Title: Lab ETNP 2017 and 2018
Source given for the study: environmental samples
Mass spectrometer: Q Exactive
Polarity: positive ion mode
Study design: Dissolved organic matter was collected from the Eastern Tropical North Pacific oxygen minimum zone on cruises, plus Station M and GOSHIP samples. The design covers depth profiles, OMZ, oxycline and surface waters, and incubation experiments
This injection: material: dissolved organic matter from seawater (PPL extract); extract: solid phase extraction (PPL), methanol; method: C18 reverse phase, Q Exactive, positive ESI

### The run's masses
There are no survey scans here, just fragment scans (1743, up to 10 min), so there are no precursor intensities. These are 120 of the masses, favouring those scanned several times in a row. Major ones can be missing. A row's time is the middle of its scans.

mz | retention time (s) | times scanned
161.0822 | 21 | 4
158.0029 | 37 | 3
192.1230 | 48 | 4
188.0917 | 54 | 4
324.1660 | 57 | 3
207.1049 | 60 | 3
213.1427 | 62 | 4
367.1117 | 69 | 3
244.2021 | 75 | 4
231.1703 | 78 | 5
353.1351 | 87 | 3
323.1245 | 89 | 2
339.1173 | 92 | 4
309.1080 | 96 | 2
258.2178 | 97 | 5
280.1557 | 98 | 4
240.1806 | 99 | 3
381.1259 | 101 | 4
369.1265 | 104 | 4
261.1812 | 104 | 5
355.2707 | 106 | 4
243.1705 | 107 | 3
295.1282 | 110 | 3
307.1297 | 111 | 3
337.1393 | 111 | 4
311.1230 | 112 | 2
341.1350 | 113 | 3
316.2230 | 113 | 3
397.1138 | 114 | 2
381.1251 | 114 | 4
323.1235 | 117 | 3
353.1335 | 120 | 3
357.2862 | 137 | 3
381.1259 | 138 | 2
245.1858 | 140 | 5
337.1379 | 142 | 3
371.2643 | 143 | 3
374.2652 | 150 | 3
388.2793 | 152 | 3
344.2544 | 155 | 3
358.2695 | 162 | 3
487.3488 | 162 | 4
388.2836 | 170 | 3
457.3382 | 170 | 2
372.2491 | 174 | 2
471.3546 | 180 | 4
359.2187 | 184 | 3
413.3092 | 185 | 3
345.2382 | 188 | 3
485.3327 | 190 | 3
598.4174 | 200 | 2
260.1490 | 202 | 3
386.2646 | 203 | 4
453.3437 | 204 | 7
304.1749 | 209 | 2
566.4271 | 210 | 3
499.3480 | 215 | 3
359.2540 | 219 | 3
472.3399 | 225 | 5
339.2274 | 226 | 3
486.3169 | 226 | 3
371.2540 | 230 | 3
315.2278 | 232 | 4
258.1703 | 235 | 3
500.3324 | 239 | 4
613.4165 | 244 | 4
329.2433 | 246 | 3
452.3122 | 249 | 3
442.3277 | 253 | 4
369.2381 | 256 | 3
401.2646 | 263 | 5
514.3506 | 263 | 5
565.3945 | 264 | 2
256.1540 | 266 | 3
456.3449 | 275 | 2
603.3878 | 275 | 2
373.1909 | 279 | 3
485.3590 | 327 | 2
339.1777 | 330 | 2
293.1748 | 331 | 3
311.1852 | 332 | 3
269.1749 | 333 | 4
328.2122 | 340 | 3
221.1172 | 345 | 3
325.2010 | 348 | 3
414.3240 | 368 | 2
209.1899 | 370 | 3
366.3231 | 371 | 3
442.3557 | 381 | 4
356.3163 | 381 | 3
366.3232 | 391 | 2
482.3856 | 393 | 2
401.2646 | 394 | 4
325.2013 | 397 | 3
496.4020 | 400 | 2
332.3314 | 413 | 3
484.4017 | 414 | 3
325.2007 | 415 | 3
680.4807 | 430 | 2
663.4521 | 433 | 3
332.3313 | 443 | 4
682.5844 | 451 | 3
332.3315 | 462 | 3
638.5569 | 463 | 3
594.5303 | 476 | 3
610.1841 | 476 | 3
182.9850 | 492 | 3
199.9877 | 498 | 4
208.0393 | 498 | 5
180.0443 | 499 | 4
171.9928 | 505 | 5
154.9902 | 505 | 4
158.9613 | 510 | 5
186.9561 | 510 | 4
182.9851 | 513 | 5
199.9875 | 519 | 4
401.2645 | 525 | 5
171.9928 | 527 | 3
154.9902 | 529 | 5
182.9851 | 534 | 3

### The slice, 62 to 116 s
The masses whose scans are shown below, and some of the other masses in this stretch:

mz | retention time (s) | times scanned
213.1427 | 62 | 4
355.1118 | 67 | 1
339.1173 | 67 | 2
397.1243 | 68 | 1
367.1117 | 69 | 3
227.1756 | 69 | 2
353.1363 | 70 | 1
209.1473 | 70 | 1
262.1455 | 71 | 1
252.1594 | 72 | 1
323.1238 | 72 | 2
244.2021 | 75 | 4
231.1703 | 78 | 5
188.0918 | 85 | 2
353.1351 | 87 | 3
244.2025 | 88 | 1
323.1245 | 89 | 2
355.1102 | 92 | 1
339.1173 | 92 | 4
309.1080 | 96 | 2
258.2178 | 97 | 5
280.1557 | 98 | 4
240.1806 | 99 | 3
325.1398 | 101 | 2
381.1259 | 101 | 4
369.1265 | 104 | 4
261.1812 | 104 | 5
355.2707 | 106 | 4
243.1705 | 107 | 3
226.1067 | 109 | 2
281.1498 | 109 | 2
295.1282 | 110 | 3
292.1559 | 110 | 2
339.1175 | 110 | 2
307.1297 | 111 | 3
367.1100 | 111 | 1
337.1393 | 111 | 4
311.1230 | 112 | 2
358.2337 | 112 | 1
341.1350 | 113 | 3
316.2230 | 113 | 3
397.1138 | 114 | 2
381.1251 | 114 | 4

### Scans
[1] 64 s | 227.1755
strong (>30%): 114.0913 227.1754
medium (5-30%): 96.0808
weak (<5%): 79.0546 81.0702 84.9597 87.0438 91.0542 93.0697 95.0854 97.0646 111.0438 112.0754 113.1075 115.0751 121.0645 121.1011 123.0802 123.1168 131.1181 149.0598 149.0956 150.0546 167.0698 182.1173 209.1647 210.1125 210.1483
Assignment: The ion is C12H23N2O2+. Confidence 0.98.
Peak formulas, by exact mass:
- 227.1754 = precursor
- 209.1647 = C12H21N2O+ (H2O lost)
- 131.1181 = C6H15N2O+ (C6H8O lost)
- 114.0913 = C6H12NO+
- 96.0808 = C6H10N+

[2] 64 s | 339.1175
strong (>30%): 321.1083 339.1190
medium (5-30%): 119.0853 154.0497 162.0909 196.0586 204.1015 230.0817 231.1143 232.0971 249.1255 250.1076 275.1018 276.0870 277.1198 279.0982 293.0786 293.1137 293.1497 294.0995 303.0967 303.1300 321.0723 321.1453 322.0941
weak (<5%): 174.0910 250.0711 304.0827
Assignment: C15H19N2O7+; most likely C15H18N2O7 as [M+H]+. No structure assigned. Confidence 0.84.
Peak formulas, by exact mass:
- 339.1190 = precursor
- 321.1083 = C15H17N2O6+ (H2O lost)
- 304.0827 = C15H14NO6+ (H2O + NH3 lost)
- 303.0967 = C15H15N2O5+ (2 H2O lost)
- 293.1137 = C14H17N2O5+ (CH2O2 lost)
- 279.0982 = C13H15N2O5+ (C2H4O2 lost)
- 276.0870 = C14H14NO5+ (CH5NO2 lost)
- 275.1018 = C14H15N2O4+ (CH2O2 + H2O lost)
- 250.1076 = C13H16NO4+ (C2H3NO3 lost)
- 250.0711 = C12H12NO5+ (C3H7NO2 lost)
- 232.0971 = C13H14NO3+
- 230.0817 = C13H12NO3+
- 204.1015 = C12H14NO2+
- 174.0910 = C11H12NO+
- 162.0909 = C10H12NO+
- 154.0497 = C7H8NO3+
- 119.0853 = C9H11+

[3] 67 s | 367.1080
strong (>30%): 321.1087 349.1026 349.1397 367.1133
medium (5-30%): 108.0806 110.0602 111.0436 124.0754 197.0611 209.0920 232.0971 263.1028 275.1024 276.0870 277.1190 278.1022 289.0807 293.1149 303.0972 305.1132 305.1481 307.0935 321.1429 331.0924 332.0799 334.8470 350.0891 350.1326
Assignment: Small ions: 110.0602 C6H8NO+, 108.0806 C7H10N+.

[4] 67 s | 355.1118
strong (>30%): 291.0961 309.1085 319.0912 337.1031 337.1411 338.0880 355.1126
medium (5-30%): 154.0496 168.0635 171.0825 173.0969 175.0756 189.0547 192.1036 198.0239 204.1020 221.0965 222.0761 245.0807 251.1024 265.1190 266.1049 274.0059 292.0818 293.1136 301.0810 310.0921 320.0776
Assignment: Ion formula probably C15H19N2O8+. This scan alone may not settle the call. Confidence 0.55.
Peak formulas, by exact mass:
- 355.1126 = precursor
- 338.0880 = C15H16NO8+ (NH3 lost)
- 337.1031 = C15H17N2O7+ (H2O lost)
- 320.0776 = C15H14NO7+ (H2O + NH3 lost)
- 319.0912 = C15H15N2O6+ (2 H2O lost)
- 310.0921 = C14H16NO7+ (CH3NO lost)
- 309.1085 = C14H17N2O6+ (CH2O2 lost)
- 301.0810 = C15H13N2O5+ (3 H2O lost)
- 293.1136 = C14H17N2O5+ (CH2O3 lost)
- 292.0818 = C14H14NO6+ (CH5NO2 lost)
- 291.0961 = C14H15N2O5+ (CH2O2 + H2O lost)
- 265.1190 = C13H17N2O4+ (C2H2O4 lost)
- 251.1024 = C12H15N2O4+
- 245.0807 = C14H13O4+
- 222.0761 = C11H12NO4+
- 204.1020 = C12H14NO2+
- 198.0239 = C4H8NO8+
- 189.0547 = C11H9O3+
- 175.0756 = C11H11O2+
- 173.0969 = C12H13O+
- 154.0496 = C7H8NO3+

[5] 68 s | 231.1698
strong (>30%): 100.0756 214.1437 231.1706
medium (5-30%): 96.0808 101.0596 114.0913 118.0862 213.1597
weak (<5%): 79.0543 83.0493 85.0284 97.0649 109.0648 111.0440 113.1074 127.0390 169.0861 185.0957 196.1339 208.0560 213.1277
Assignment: [M+H]+ of C11H22N2O3; a weak lead is 5-(6-aminohexanoylamino)pentanoic acid, NCCCCCC(=O)NCCCCC(=O)O or something close to it. Confidence 0.51. Class: Fatty Acyls.
Candidates for C11H22N2O3 [M+H]+, with the chance of each:
- 5-(6-aminohexanoylamino)pentanoic acid, NCCCCCC(=O)NCCCCC(=O)O (38%)
- other (62%)
Peak formulas, by exact mass:
- 231.1706 = precursor
- 214.1437 = C11H20NO3+ (NH3 lost)
- 213.1597 = C11H21N2O2+ (H2O lost)
- 118.0862 = C5H12NO2+
- 114.0913 = C6H12NO+
- 101.0596 = C5H9O2+
- 100.0756 = C5H10NO+
- 96.0808 = C6H10N+

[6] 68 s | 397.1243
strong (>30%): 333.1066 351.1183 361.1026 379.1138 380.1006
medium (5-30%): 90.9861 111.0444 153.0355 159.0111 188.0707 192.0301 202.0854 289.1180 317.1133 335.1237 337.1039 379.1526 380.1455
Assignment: The ion is C17H21N2O9+. Confidence 0.91.
Peak formulas, by exact mass:
- 379.1138 = C17H19N2O8+ (H2O lost)
- 361.1026 = C17H17N2O7+ (2 H2O lost)
- 351.1183 = C16H19N2O7+ (CH2O2 lost)
- 337.1039 = C15H17N2O7+ (C2H4O2 lost)
- 335.1237 = C16H19N2O6+ (CH2O3 lost)
- 333.1066 = C16H17N2O6+ (CH2O2 + H2O lost)
- 317.1133 = C16H17N2O5+ (CH4O4 lost)
- 289.1180 = C15H17N2O4+
- 202.0854 = C12H12NO2+
- 192.0301 = C9H6NO4+
- 188.0707 = C11H10NO2+
- 111.0444 = C6H7O2+

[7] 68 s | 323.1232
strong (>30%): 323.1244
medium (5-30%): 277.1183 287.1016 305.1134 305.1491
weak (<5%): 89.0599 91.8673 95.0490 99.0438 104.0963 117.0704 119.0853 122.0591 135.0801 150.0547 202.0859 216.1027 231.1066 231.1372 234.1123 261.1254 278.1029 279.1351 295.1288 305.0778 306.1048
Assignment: C15H19N2O6+; most likely C15H18N2O6 as [M+H]+. No structure assigned. Confidence 0.70.
Peak formulas, by exact mass:
- 323.1244 = precursor
- 305.1134 = C15H17N2O5+ (H2O lost)
- 295.1288 = C14H19N2O5+ (CO lost)
- 287.1016 = C15H15N2O4+ (2 H2O lost)
- 279.1351 = C14H19N2O4+ (CO2 lost)
- 278.1029 = C14H16NO5+ (CH3NO lost)
- 277.1183 = C14H17N2O4+ (CH2O2 lost)
- 234.1123 = C13H16NO3+ (C2H3NO3 lost)
- 216.1027 = C13H14NO2+
- 202.0859 = C12H12NO2+
- 150.0547 = C8H8NO2+
- 135.0801 = C9H11O+
- 122.0591 = C7H8NO+
- 119.0853 = C9H11+
- 117.0704 = C9H9+
- 99.0438 = C5H7O2+
- 95.0490 = C6H7O+
- 89.0599 = C4H9O2+

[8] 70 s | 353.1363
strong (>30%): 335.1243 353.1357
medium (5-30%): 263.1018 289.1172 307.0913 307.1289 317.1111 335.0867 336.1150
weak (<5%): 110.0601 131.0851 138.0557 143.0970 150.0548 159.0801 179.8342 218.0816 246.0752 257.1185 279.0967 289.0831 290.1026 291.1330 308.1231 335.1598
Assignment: Ion formula probably C16H21N2O7+. Confidence 0.84.
Peak formulas, by exact mass:
- 353.1357 = precursor
- 335.1243 = C16H19N2O6+ (H2O lost)
- 307.1289 = C15H19N2O5+ (CH2O2 lost)
- 307.0913 = C14H15N2O6+ (C2H6O lost)
- 291.1330 = C15H19N2O4+ (CH2O3 lost)
- 290.1026 = C15H16NO5+ (CH5NO2 lost)
- 289.1172 = C15H17N2O4+ (CH2O2 + H2O lost)
- 289.0831 = C14H13N2O5+
- 279.0967 = C13H15N2O5+ (C3H6O2 lost)
- 263.1018 = C13H15N2O4+ (C3H6O3 lost)
- 246.0752 = C13H12NO4+
- 218.0816 = C12H12NO3+
- 159.0801 = C11H11O+
- 150.0548 = C8H8NO2+
- 138.0557 = C7H8NO2+
- 131.0851 = C10H11+
- 110.0601 = C6H8NO+

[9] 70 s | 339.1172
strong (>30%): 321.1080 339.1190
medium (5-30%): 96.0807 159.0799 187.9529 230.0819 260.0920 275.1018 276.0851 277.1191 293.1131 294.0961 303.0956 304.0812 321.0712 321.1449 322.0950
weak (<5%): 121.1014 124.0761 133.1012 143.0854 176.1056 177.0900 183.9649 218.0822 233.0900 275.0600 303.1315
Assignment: C15H19N2O7+; most likely C15H18N2O7 as [M+H]+. No structure assigned. Confidence 0.75.
Peak formulas, by exact mass:
- 339.1190 = precursor
- 321.1080 = C15H17N2O6+ (H2O lost)
- 304.0812 = C15H14NO6+ (H2O + NH3 lost)
- 294.0961 = C14H16NO6+ (CH3NO lost)
- 293.1131 = C14H17N2O5+ (CH2O2 lost)
- 277.1191 = C14H17N2O4+ (CH2O3 lost)
- 275.1018 = C14H15N2O4+ (CH2O2 + H2O lost)
- 260.0920 = C14H14NO4+ (CH5NO3 lost)
- 230.0819 = C13H12NO3+
- 218.0822 = C12H12NO3+
- 159.0799 = C11H11O+
- 143.0854 = C11H11+
- 133.1012 = C10H13+
- 124.0761 = C7H10NO+
- 121.1014 = C9H13+
- 96.0807 = C6H10N+

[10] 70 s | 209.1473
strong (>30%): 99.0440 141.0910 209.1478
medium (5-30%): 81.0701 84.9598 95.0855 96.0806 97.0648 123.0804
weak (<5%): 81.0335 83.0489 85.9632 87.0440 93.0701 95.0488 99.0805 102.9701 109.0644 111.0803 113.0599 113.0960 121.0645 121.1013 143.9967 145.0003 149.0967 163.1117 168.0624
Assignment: No annotation.

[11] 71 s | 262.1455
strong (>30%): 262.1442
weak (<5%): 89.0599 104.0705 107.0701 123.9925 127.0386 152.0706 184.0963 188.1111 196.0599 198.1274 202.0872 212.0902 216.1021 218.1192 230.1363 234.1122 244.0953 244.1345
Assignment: Losses from the precursor: H2O to 244.1345. Small ions: 152.0706 C8H10NO2+, 107.0701 C4H11O3+, 104.0705 C4H10NO2+, 89.0599 C4H9O2+. Possible markers: 89.0599 (polyethylene glycol unit).

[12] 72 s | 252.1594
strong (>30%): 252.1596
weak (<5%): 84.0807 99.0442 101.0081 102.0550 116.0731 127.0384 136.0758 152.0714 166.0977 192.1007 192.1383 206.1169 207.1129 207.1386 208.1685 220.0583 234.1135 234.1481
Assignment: Ion formula probably C14H22NO3+. Confidence 0.68.
Candidates for C14H21NO3 [M+H]+, with the chance of each:
- N-[4-(6-hydroxyhexoxy)phenyl]acetamide, CC(=O)Nc1ccc(OCCCCCCO)cc1 (14%)
- CCCC(O)CCOc1ccc(NC(C)=O)cc1 (in silico) (4%)
- CC(=O)Nc1ccc(OCCCCC(C)O)cc1 (in silico) (4%)
- other (78%)
Peak formulas, by exact mass:
- 252.1596 = precursor
- 234.1481 = C14H20NO2+ (H2O lost)
- 207.1386 = C13H19O2+ (CH3NO lost)
- 206.1169 = C12H16NO2+ (C2H6O lost)
- 192.1383 = C12H18NO+ (C2H4O2 lost)
- 152.0714 = C8H10NO2+
- 136.0758 = C8H10NO+
- 127.0384 = C6H7O3+
- 102.0550 = C4H8NO2+
- 99.0442 = C5H7O2+
- 84.0807 = C5H10N+

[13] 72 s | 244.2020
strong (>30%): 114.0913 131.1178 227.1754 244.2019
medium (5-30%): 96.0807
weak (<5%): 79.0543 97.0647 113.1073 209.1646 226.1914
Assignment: The ion is C12H26N3O2+. Confidence 1.00.
Peak formulas, by exact mass:
- 244.2019 = precursor
- 227.1754 = C12H23N2O2+ (NH3 lost)
- 131.1178 = C6H15N2O+
- 114.0913 = C6H12NO+
- 96.0807 = C6H10N+

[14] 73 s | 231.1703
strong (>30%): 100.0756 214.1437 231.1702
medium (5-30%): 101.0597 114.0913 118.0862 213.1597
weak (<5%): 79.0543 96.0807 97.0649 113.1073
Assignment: [M+H]+ of C11H22N2O3; a weak lead is 5-(6-aminohexanoylamino)pentanoic acid, NCCCCCC(=O)NCCCCC(=O)O or something close to it. Confidence 0.51. Class: Fatty Acyls.
Candidates for C11H22N2O3 [M+H]+, with the chance of each:
- 5-(6-aminohexanoylamino)pentanoic acid, NCCCCCC(=O)NCCCCC(=O)O (38%)
- other (62%)
Peak formulas, by exact mass:
- 231.1702 = precursor
- 214.1437 = C11H20NO3+ (NH3 lost)
- 213.1597 = C11H21N2O2+ (H2O lost)
- 118.0862 = C5H12NO2+
- 114.0913 = C6H12NO+
- 101.0597 = C5H9O2+
- 100.0756 = C5H10NO+
- 96.0807 = C6H10N+

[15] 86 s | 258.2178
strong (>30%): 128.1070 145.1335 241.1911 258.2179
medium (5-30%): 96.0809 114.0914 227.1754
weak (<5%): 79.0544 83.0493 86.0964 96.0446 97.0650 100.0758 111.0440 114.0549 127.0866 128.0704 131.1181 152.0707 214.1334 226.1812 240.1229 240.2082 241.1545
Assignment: [M+H]+ of C13H27N3O2; best candidate, uncertain: 6-amino-N-[6-(methylamino)-6-oxohexyl]hexanamide, CNC(=O)CCCCCNC(=O)CCCCCN. Confidence 0.56.
Candidates for C13H27N3O2 [M+H]+, with the chance of each:
- 6-amino-N-[6-(methylamino)-6-oxohexyl]hexanamide, CNC(=O)CCCCCNC(=O)CCCCCN (56%)
- other (44%)
Peak formulas, by exact mass:
- 258.2179 = precursor
- 241.1911 = C13H25N2O2+ (NH3 lost)
- 240.2082 = C13H26N3O+ (H2O lost)
- 227.1754 = C12H23N2O2+ (CH5N lost)
- 145.1335 = C7H17N2O+
- 128.1070 = C7H14NO+
- 127.0866 = C6H11N2O+
- 114.0914 = C6H12NO+
- 96.0809 = C6H10N+

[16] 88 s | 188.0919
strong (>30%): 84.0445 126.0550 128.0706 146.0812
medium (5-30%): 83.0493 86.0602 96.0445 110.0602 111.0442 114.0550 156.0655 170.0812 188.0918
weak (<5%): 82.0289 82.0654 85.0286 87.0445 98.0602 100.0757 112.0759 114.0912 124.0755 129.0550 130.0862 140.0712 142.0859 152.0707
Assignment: The ion is C8H14NO4+. Confidence 1.00. Class: Organooxygen compounds.
Peak formulas, by exact mass:
- 188.0918 = precursor
- 170.0812 = C8H12NO3+ (H2O lost)
- 156.0655 = C7H10NO3+ (CH4O lost)
- 152.0707 = C8H10NO2+ (2 H2O lost)
- 146.0812 = C6H12NO3+ (C2H2O lost)
- 128.0706 = C6H10NO2+ (C2H4O2 lost)
- 126.0550 = C6H8NO2+ (C2H6O2 lost)
- 114.0550 = C5H8NO2+ (C3H6O2 lost)
- 111.0442 = C6H7O2+ (C2H7NO2 lost)
- 110.0602 = C6H8NO+ (C2H6O3 lost)
- 98.0602 = C5H8NO+ (C3H6O3 lost)
- 96.0445 = C5H6NO+ (C3H8O3 lost)
- 86.0602 = C4H8NO+
- 84.0445 = C4H6NO+
- 83.0493 = C5H7O+
- 82.0654 = C5H8N+

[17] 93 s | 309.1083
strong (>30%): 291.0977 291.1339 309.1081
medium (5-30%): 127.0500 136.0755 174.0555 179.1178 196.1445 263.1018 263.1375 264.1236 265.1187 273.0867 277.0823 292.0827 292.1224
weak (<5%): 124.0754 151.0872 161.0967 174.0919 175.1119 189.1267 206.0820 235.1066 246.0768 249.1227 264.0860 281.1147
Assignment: The ion is C14H17N2O6+. Confidence 1.00.
Peak formulas, by exact mass:
- 309.1081 = precursor
- 292.0827 = C14H14NO6+ (NH3 lost)
- 291.0977 = C14H15N2O5+ (H2O lost)
- 277.0823 = C13H13N2O5+ (CH4O lost)
- 273.0867 = C14H13N2O4+ (2 H2O lost)
- 265.1187 = C13H17N2O4+ (CO2 lost)
- 264.0860 = C13H14NO5+ (CH3NO lost)
- 263.1018 = C13H15N2O4+ (CH2O2 lost)
- 246.0768 = C13H12NO4+ (CH5NO2 lost)
- 235.1066 = C12H15N2O3+ (C2H2O3 lost)
- 206.0820 = C11H12NO3+
- 189.1267 = C13H17O+
- 179.1178 = C10H15N2O+
- 175.1119 = C12H15O+
- 174.0919 = C11H12NO+
- 174.0555 = C10H8NO2+
- 161.0967 = C11H13O+
- 151.0872 = C8H11N2O+
- 136.0755 = C8H10NO+
- 127.0500 = C5H7N2O2+
- 124.0754 = C7H10NO+

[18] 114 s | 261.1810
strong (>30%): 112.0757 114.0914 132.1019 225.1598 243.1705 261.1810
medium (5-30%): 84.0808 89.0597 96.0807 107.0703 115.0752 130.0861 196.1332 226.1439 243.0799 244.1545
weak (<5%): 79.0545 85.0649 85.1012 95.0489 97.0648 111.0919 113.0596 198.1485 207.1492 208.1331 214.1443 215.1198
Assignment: C12H25N2O4+; most likely C12H24N2O4 as [M+H]+. No structure assigned. Confidence 0.95.
Peak formulas, by exact mass:
- 261.1810 = precursor
- 244.1545 = C12H22NO4+ (NH3 lost)
- 243.1705 = C12H23N2O3+ (H2O lost)
- 226.1439 = C12H20NO3+ (H2O + NH3 lost)
- 225.1598 = C12H21N2O2+ (2 H2O lost)
- 196.1332 = C11H18NO2+
- 132.1019 = C6H14NO2+
- 130.0861 = C6H12NO2+
- 115.0752 = C6H11O2+
- 114.0914 = C6H12NO+
- 112.0757 = C6H10NO+
- 107.0703 = C4H11O3+
- 96.0807 = C6H10N+
- 89.0597 = C4H9O2+
- 84.0808 = C5H10N+

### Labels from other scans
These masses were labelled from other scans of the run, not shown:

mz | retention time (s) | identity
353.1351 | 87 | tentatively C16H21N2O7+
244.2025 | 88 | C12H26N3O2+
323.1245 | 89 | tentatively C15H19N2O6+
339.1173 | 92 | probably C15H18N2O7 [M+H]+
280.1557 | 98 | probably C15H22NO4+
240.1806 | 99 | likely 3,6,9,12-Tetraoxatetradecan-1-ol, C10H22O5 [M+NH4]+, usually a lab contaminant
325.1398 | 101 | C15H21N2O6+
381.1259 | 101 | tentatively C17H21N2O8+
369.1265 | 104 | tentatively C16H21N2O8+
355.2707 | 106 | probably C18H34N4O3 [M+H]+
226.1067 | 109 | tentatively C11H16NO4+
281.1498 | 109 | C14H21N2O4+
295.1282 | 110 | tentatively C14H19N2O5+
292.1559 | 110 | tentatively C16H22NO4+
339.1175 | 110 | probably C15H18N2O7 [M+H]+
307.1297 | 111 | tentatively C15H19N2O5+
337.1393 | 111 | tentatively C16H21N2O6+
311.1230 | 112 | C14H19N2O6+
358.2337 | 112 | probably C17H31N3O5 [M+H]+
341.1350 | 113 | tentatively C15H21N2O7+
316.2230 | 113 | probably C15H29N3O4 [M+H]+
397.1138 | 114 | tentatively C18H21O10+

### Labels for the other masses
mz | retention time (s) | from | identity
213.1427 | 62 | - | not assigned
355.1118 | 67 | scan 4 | tentatively C15H19N2O8+
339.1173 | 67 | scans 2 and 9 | probably C15H18N2O7 [M+H]+
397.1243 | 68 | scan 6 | C17H21N2O9+
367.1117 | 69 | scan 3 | not assigned
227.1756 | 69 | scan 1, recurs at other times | C12H23N2O2+ (perhaps background, or a peak's tail)
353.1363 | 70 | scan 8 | tentatively C16H21N2O7+
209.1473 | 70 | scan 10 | not assigned
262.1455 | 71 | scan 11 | not assigned
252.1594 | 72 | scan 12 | tentatively C14H22NO3+
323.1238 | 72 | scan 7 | probably C15H18N2O6 [M+H]+
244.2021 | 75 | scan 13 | C12H26N3O2+
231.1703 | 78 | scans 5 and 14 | tentatively 5-(6-aminohexanoylamino)pentanoic acid or an isomer, C11H22N2O3 [M+H]+, usually a lab contaminant
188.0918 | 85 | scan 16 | C8H14NO4+
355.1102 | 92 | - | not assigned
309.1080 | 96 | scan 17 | C14H17N2O6+
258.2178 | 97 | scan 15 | tentatively 6-amino-N-[6-(methylamino)-6-oxohexyl]hexanamide, C13H27N3O2 [M+H]+, usually a lab contaminant
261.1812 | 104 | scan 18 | probably C12H24N2O4 [M+H]+
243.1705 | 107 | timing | probably [M+H-H2O]+ of the molecule that gives 261.1812 (C12H24N2O4)
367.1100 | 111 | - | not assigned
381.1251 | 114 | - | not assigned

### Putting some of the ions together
- At 104 s, 2 masses probably come from one molecule, C12H24N2O4: 261.1812 [M+H]+ and 243.1705 [M+H-H2O]+.